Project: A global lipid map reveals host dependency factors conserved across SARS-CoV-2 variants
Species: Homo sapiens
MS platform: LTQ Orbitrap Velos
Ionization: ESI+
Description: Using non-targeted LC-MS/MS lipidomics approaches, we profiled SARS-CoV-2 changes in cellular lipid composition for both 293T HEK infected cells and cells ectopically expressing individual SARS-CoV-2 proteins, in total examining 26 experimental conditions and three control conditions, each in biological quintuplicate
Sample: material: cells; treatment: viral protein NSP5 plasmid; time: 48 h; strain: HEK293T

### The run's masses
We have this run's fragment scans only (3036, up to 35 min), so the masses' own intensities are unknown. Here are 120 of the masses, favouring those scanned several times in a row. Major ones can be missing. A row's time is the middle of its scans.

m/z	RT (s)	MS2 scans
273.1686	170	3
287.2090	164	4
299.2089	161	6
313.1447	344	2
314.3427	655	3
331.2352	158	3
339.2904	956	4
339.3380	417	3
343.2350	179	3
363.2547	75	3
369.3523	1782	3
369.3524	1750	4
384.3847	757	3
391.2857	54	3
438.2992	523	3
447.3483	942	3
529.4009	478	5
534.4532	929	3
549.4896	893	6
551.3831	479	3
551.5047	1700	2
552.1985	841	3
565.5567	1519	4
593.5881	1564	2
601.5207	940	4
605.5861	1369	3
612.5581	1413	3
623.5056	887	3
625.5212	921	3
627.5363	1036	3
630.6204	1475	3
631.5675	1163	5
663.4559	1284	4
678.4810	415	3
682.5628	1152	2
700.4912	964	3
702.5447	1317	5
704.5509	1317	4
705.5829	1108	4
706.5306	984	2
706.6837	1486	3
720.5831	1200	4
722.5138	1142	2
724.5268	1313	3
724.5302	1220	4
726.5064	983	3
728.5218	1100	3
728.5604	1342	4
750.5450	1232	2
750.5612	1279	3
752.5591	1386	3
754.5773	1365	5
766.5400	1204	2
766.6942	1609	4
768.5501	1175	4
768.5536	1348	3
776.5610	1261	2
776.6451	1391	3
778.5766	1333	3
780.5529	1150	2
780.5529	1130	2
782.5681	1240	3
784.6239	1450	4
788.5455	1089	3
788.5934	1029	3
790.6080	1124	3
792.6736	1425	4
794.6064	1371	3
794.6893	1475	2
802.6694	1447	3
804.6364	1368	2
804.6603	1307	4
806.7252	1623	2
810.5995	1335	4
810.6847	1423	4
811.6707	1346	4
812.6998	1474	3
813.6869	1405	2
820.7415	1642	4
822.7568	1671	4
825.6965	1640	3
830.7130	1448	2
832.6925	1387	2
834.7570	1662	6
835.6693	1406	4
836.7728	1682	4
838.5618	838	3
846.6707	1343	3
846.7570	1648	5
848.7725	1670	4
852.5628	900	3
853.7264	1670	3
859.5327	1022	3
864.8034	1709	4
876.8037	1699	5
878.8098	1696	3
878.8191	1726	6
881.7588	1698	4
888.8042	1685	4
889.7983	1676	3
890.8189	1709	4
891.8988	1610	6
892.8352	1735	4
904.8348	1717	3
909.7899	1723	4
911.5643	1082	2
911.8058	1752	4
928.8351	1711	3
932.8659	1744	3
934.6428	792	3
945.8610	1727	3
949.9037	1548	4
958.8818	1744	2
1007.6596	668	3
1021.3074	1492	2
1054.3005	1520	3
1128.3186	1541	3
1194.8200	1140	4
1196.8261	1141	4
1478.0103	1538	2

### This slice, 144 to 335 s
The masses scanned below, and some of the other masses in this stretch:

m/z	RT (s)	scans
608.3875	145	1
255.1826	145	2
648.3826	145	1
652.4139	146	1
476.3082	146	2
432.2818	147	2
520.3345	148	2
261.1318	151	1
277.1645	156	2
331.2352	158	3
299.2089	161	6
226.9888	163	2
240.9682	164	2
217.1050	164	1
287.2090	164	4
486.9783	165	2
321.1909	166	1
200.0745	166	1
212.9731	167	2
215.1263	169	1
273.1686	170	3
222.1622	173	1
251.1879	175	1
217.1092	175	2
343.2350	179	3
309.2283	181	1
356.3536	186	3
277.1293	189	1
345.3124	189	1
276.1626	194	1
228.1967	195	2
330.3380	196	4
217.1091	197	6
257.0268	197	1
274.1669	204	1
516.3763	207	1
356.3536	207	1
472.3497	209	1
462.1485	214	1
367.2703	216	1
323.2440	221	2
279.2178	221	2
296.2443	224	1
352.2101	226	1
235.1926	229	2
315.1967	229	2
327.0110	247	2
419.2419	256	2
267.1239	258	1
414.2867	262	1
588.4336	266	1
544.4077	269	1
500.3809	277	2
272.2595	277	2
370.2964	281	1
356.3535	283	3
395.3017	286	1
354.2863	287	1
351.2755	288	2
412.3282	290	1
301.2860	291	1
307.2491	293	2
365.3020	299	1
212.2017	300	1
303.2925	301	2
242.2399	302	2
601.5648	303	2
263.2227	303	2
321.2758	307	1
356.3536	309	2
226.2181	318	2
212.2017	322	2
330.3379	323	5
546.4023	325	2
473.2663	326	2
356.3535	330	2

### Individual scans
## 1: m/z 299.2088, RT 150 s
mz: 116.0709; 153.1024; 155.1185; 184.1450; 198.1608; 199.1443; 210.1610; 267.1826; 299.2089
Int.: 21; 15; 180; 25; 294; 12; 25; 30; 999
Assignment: Losses from the precursor: CH4O to 267.1826. Candidate ion formulas, none certain: C14H27N4O3+, score 0.78. If right, neutral C14H26N4O3, [M+H]+. If C14H27N4O3+: assigned product ions: 267.1826 C13H23N4O2+, 210.1610 C11H20N3O+, 199.1443 C10H19N2O2+, 198.1608 C10H20N3O+, 184.1450 C9H18N3O+, 155.1185 C8H15N2O+, 153.1024 C8H13N2O+, 116.0709 C5H10NO2+.

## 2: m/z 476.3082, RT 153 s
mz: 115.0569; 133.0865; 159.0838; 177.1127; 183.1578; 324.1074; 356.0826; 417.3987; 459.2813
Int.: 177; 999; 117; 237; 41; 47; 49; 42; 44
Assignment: [M+NH4]+ of C20H42O11, probably decaethylene glycol, OCCOCCOCCOCCOCCOCCOCCOCCOCCOCCO. (p = 0.90). Class: Organooxygen compounds.
Annotated peaks: 459.2813 C20H43O11+ loss of NH3; 177.1127 C8H17O4+ (piece *CCOCCOCCOCCO); 133.0865 C6H13O3+ (piece *CCOCCOCCO)
Chance of each structure for C20H42O11 [M+NH4]+: decaethylene glycol, OCCOCCOCCOCCOCCOCCOCCOCCOCCOCCO: 0.90; other: 0.10

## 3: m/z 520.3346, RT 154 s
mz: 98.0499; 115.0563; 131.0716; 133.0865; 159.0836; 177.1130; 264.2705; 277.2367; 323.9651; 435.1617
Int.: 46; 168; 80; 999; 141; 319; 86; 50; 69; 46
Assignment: [M+NH4]+ of C22H46O12, probably undecaethylene glycol, OCCOCCOCCOCCOCCOCCOCCOCCOCCOCCOCCO. (p = 0.79). Class: Organooxygen compounds.
Annotated peaks: 177.1130 C8H17O4+ (piece *CCOCCOCCOCCO); 133.0865 C6H13O3+ (piece *CCOCCOCCO); 131.0716 C6H11O3+
Chance of each structure for C22H46O12 [M+NH4]+: undecaethylene glycol, OCCOCCOCCOCCOCCOCCOCCOCCOCCOCCOCCO: 0.79; other: 0.21

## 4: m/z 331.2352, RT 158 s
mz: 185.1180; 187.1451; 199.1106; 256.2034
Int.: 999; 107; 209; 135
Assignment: Losses from the precursor: C2H5NO2 to 256.2034. Candidate ion formulas, none certain: C15H31N4O4+, score 0.50. If right, neutral C15H30N4O4, [M+H]+. If C15H31N4O4+: fragments: 256.2034 C13H26N3O2+, 187.1451 C9H19N2O2+, 185.1180 C10H17O3+.

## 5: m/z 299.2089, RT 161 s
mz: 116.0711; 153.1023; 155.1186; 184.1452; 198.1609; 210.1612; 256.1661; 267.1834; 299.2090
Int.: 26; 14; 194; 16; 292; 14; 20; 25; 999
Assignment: Candidate ion formulas, none certain: C14H27N4O3+, score 0.85. If right, neutral C14H26N4O3, [M+H]+. If C14H27N4O3+: assigned ions: 267.1834 C13H23N4O2+, 256.1661 C12H22N3O3+, 210.1612 C11H20N3O+, 198.1609 C10H20N3O+, 184.1452 C9H18N3O+, 155.1186 C8H15N2O+, 153.1023 C8H13N2O+, 116.0711 C5H10NO2+.

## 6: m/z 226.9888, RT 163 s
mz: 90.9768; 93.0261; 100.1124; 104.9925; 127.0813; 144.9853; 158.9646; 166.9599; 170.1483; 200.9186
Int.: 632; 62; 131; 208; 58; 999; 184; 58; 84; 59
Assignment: Likely inorganic or metal-containing ion. (p = 0.80)

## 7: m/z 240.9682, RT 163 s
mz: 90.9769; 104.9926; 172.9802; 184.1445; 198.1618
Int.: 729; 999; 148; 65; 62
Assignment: Probably not a sample metabolite as such: salt cluster ion, C4H5O6Na4+. (p = 0.97)

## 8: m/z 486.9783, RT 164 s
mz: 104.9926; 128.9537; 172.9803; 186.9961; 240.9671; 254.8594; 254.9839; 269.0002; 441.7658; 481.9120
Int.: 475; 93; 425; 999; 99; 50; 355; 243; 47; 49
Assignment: Probably not a sample metabolite as such: salt cluster ion, C10H12O10F3Na6+. (p = 0.77)

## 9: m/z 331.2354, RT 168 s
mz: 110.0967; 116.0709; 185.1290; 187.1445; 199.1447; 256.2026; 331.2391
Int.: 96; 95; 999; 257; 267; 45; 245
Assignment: By mass alone: 116.0709 C5H10NO2+, 110.0967 C7H12N+. Candidate ion formulas, none certain: C15H31N4O4+, score 0.17.

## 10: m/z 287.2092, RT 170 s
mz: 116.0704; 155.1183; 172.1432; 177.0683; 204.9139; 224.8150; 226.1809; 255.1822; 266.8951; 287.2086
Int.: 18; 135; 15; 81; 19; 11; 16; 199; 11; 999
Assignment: Losses from the precursor: CH4O to 255.1822. By mass alone: 155.1183 C8H15N2O+.

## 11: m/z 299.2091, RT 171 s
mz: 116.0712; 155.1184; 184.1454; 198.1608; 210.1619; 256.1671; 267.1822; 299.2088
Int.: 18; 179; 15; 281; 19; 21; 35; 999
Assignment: Losses from the precursor: CH4O to 267.1822. By mass alone: 155.1184 C8H15N2O+, 116.0712 C5H10NO2+. Candidate ion formulas, none certain: C14H27N4O3+, score 0.15.

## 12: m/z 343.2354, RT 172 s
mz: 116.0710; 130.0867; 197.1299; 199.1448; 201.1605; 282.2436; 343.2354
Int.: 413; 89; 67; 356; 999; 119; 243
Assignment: By mass alone: 130.0867 C6H12NO2+, 116.0710 C5H10NO2+.

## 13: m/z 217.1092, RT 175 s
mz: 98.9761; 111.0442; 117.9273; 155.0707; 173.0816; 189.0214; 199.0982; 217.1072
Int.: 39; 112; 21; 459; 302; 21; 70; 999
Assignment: Losses from the precursor: H2O to 199.0982. By mass alone: 173.0816 C8H13O4+, 155.0707 C8H11O3+.

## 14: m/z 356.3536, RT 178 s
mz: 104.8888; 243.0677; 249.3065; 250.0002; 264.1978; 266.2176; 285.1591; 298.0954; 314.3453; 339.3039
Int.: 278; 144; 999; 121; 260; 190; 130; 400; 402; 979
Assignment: Tentative composition C22H46NO2+. Much of the strong signal is not assigned to this ion.

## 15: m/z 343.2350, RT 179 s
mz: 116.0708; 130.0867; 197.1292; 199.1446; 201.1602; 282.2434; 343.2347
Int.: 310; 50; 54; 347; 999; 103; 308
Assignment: Candidate ion formulas, none certain: C16H31N4O4+, score 0.79. If right, neutral C16H30N4O4, [M+H]+. If C16H31N4O4+: fragment formulas: 201.1602 C10H21N2O2+, 199.1446 C10H19N2O2+, 197.1292 C10H17N2O2+, 130.0867 C6H12NO2+, 116.0708 C5H10NO2+.

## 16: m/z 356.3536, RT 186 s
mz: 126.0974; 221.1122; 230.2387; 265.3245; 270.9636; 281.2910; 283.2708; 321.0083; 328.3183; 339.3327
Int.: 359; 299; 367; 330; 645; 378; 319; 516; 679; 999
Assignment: Tentative composition C22H46NO2+. Much of the strong signal is not assigned to this ion.

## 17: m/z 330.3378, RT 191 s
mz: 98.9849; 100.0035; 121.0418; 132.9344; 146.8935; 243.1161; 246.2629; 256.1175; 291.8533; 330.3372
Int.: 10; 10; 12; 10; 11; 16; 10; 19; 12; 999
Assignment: Tentative composition C20H44NO2+.

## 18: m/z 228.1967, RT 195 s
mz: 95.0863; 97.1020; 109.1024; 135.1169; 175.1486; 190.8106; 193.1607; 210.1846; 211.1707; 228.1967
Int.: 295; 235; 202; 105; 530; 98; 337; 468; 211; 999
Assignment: Composition C13H26NO2+; not identified further. A better scan would help confirm this. (p = 0.98).
Annotated peaks: 228.1967 precursor; 211.1707 C13H23O2+ loss of NH3; 175.1486 C13H19+ loss of 2 H2O + NH3; 135.1169 C10H15+; 109.1024 C8H13+ loss of C5H13NO2; 97.1020 C7H13+ loss of C6H13NO2; 95.0863 C7H11+ loss of C6H15NO2

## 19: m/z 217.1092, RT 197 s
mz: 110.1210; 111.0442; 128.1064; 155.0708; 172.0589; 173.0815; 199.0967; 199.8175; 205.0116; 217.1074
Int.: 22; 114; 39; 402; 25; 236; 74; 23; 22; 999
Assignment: By mass alone: 173.0815 C8H13O4+, 155.0708 C8H11O3+, 111.0442 C6H7O2+.

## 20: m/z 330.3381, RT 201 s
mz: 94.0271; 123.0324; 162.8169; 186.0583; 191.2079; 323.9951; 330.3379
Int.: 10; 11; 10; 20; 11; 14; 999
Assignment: Tentative composition C20H44NO2+. A better scan would help confirm this.

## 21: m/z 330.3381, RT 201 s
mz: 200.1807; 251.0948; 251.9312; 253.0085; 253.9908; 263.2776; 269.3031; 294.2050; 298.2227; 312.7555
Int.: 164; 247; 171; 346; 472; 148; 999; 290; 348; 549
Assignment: Tentative composition C20H44NO2+. A better scan would help confirm this. Much of the strong signal is not assigned to this ion.

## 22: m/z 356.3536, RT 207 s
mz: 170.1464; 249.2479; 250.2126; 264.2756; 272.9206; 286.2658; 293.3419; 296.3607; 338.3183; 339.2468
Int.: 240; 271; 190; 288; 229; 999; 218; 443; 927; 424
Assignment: Tentative composition C22H46NO2+. Much of the strong signal is not assigned to this ion.

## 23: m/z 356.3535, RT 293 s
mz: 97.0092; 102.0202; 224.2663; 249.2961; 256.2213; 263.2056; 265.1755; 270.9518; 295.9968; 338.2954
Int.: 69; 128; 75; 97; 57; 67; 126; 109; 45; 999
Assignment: Composition C22H46NO2+; not identified further. Much of the strong signal is not assigned to this ion.

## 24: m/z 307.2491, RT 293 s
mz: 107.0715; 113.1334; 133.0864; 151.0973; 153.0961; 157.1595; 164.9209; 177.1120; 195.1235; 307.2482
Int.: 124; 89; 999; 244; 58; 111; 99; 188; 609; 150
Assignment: [M+H]+ of C16H34O5, probably CCCCCCCCOCCOCCOCCOCCO. (p = 0.81). Class: Organooxygen compounds.
Annotated peaks: 307.2482 precursor; 195.1235 C8H19O5+ (piece *OCCOCCOCCOCCO); 177.1120 C8H17O4+ (piece *CCOCCOCCOCCO); 157.1595 C10H21O+ (piece *CCOCCCCCCCC); 151.0973 C6H15O4+ (piece *OCCOCCOCCO); 133.0864 C6H13O3+ (piece *CCOCCOCCO); 113.1334 C8H17+ (piece *CCCCCCCC); 107.0715 C4H11O3+ (piece *OCCOCCO)
Chance of each structure for C16H34O5 [M+H]+: CCCCCCCCOCCOCCOCCOCCO: 0.81; other: 0.19

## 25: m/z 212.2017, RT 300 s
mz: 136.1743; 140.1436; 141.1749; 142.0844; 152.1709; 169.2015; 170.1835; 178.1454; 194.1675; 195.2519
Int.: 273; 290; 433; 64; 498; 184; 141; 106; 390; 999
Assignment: Ion C13H26NO+, likely [M+H]+ of C13H25NO; structure open. Much of the strong signal is not assigned to this ion.

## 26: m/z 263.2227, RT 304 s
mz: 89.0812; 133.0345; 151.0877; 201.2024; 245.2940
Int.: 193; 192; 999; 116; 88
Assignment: Composition C14H31O4+; not identified further. A better scan would help confirm this. Much of the strong signal is not assigned to this ion.

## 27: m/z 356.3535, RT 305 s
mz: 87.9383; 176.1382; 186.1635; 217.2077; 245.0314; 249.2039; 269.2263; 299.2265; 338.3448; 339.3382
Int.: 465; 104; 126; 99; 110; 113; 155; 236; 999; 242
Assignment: Tentative composition C22H46NO2+. Much of the strong signal is not assigned to this ion.

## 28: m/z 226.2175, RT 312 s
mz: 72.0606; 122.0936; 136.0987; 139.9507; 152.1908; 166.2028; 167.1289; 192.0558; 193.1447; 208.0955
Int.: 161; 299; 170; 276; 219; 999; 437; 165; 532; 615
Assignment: Tentative composition C14H28NO+. A better scan would help confirm this. Much of the strong signal is not assigned to this ion.

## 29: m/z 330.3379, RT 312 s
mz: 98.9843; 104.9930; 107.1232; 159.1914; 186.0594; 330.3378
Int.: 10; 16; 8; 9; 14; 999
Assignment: Tentative composition C20H44NO2+.

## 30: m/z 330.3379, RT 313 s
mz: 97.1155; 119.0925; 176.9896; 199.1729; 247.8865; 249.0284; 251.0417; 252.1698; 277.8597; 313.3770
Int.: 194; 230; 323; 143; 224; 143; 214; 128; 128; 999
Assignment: Tentative composition C20H44NO2+. A better scan would help confirm this. Much of the strong signal is not assigned to this ion.

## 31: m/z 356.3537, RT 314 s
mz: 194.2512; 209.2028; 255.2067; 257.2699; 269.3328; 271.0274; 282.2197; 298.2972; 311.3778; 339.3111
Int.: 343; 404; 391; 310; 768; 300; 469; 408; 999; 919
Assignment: Tentative composition C22H46NO2+. Much of the strong signal is not assigned to this ion.

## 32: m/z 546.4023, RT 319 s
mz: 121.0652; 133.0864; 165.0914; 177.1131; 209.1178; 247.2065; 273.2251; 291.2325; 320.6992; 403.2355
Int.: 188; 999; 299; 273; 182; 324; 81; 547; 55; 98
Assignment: Tentatively CCCCCCCCCc1ccc(OCCOCCOCCOCCOCCOCCOCCO)cc1 or a related isomer (C29H52O8, [M+NH4]+). (p = 0.51).
Annotated peaks: 403.2355 C20H35O8+ loss of C9H21N; 291.2325 C19H31O2+; 247.2065 C17H27O+; 209.1178 C12H17O3+; 165.0914 C10H13O2+; 121.0652 C8H9O+
Chance of each structure for C29H52O8 [M+NH4]+: CCCCCCCCCc1ccc(OCCOCCOCCOCCOCCOCCOCCO)cc1: 0.21; CCCCCCC(C)(C)c1ccc(OCCOCCOCCOCCOCCOCCOCCO)cc1: 0.17; other: 0.62

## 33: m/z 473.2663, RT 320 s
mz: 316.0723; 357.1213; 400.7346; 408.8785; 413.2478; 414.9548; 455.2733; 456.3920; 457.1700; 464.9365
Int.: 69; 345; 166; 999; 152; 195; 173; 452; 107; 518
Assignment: Tentative composition C26H37N2O6+. A better scan would help confirm this. Much of the strong signal is not assigned to this ion.

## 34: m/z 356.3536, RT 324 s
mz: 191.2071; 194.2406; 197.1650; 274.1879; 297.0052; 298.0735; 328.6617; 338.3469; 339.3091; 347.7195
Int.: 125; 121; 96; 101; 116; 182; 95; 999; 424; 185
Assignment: Tentative composition C22H46NO2+. Much of the strong signal is not assigned to this ion.

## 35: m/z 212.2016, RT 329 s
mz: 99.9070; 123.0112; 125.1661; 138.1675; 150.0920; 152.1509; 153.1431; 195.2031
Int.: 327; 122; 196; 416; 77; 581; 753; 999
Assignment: Tentative composition C13H26NO+. Much of the strong signal is not assigned to this ion.

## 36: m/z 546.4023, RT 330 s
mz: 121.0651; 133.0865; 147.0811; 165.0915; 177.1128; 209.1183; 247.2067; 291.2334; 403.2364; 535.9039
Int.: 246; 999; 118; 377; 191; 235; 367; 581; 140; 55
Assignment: Tentatively CCCCCCCCCc1ccc(OCCOCCOCCOCCOCCOCCOCCO)cc1 or a related isomer (C29H52O8, [M+NH4]+). (p = 0.51).
Annotated peaks: 291.2334 C19H31O2+; 247.2067 C17H27O+; 209.1183 C12H17O3+; 165.0915 C10H13O2+; 147.0811 C10H11O+; 121.0651 C8H9O+
Chance of each structure for C29H52O8 [M+NH4]+: CCCCCCCCCc1ccc(OCCOCCOCCOCCOCCOCCOCCO)cc1: 0.21; CCCCCCC(C)(C)c1ccc(OCCOCCOCCOCCOCCOCCOCCO)cc1: 0.17; other: 0.62

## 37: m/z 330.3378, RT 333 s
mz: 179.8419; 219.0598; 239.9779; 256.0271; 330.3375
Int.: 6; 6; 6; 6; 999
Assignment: Tentative composition C20H44NO2+.

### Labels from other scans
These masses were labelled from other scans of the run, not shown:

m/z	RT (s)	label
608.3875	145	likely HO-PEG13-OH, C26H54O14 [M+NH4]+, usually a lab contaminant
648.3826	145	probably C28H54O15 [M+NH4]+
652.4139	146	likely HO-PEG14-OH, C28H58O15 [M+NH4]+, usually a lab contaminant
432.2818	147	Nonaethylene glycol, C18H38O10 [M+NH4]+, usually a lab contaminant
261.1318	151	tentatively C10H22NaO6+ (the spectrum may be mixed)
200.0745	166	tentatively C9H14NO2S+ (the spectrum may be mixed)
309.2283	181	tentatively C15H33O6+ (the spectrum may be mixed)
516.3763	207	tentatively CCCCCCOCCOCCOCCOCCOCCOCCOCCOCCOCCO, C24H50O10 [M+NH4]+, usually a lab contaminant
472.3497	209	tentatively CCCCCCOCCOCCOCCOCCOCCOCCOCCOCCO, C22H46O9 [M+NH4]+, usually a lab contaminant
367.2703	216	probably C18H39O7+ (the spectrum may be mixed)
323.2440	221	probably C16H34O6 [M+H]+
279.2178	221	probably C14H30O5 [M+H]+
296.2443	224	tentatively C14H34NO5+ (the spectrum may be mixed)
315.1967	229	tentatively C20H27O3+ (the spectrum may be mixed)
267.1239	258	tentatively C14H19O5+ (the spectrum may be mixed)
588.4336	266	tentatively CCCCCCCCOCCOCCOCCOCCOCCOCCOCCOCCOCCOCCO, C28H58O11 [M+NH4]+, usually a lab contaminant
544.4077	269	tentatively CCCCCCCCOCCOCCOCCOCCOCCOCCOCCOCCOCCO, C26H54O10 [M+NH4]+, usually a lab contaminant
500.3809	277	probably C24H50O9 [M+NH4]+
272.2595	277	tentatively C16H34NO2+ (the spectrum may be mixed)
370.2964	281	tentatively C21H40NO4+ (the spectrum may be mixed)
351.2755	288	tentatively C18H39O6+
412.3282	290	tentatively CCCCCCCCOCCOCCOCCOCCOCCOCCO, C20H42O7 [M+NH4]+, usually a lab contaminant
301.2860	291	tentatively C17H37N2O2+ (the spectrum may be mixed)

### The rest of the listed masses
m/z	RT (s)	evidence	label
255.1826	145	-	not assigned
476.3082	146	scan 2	likely decaethylene glycol, C20H42O11 [M+NH4]+, usually a lab contaminant
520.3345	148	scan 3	likely undecaethylene glycol, C22H46O12 [M+NH4]+, usually a lab contaminant
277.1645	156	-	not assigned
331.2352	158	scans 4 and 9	not assigned
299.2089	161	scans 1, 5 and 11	not assigned
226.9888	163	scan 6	probably an inorganic or metal-containing ion
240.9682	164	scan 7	probably a salt cluster ion
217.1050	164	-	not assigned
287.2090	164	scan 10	not assigned
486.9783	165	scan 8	probably a salt cluster ion
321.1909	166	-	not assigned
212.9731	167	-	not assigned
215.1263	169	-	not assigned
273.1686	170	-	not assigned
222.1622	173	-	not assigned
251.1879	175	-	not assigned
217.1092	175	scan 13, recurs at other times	not assigned (perhaps background, or a peak's tail)
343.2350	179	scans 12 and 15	not assigned
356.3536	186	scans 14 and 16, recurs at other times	tentatively C22H46NO2+ (the spectrum may be mixed) (perhaps background, or a peak's tail)
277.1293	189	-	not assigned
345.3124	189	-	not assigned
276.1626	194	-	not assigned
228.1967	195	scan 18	probably C13H26NO2+
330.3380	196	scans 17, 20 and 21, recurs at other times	tentatively C20H44NO2+ (perhaps background, or a peak's tail)
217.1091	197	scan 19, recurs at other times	not assigned (perhaps background, or a peak's tail)
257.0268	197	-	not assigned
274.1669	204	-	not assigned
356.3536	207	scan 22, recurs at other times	tentatively C22H46NO2+ (the spectrum may be mixed) (perhaps background, or a peak's tail)
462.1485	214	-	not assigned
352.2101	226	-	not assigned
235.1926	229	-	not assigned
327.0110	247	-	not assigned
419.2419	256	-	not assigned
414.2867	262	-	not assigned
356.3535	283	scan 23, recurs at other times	probably C22H46NO2+ (the spectrum may be mixed) (perhaps background, or a peak's tail)
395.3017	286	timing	probably [M+H]+ of the molecule that gives 412.3282 (tentatively CCCCCCCCOCCOCCOCCOCCOCCOCCO), usually a lab contaminant
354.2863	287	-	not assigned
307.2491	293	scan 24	likely CCCCCCCCOCCOCCOCCOCCO, C16H34O5 [M+H]+, usually a lab contaminant
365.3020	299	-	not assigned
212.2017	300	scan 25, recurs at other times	probably C13H25NO [M+H]+ (the spectrum may be mixed) (perhaps background, or a peak's tail)
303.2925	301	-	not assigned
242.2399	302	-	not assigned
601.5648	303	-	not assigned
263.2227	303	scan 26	probably C14H31O4+ (the spectrum may be mixed)
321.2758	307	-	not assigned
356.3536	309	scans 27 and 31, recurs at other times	tentatively C22H46NO2+ (the spectrum may be mixed) (perhaps background, or a peak's tail)
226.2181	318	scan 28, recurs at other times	tentatively C14H28NO+ (the spectrum may be mixed) (perhaps background, or a peak's tail)
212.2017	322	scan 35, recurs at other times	tentatively C13H26NO+ (the spectrum may be mixed) (perhaps background, or a peak's tail)
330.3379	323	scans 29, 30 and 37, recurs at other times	tentatively C20H44NO2+ (perhaps background, or a peak's tail)
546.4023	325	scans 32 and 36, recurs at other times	tentatively CCCCCCCCCc1ccc(OCCOCCOCCOCCOCCOCCOCCO)cc1 or an isomer, C29H52O8 [M+NH4]+, usually a lab contaminant (perhaps background, or a peak's tail)
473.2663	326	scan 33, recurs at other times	tentatively C26H37N2O6+ (the spectrum may be mixed) (perhaps background, or a peak's tail)
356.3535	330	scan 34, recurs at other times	tentatively C22H46NO2+ (the spectrum may be mixed) (perhaps background, or a peak's tail)

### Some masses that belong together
- At 290 s, 2 masses probably come from one molecule, tentatively CCCCCCCCOCCOCCOCCOCCOCCOCCO (C20H42O7), usually a lab contaminant: 412.3282 [M+NH4]+ and 395.3017 [M+H]+.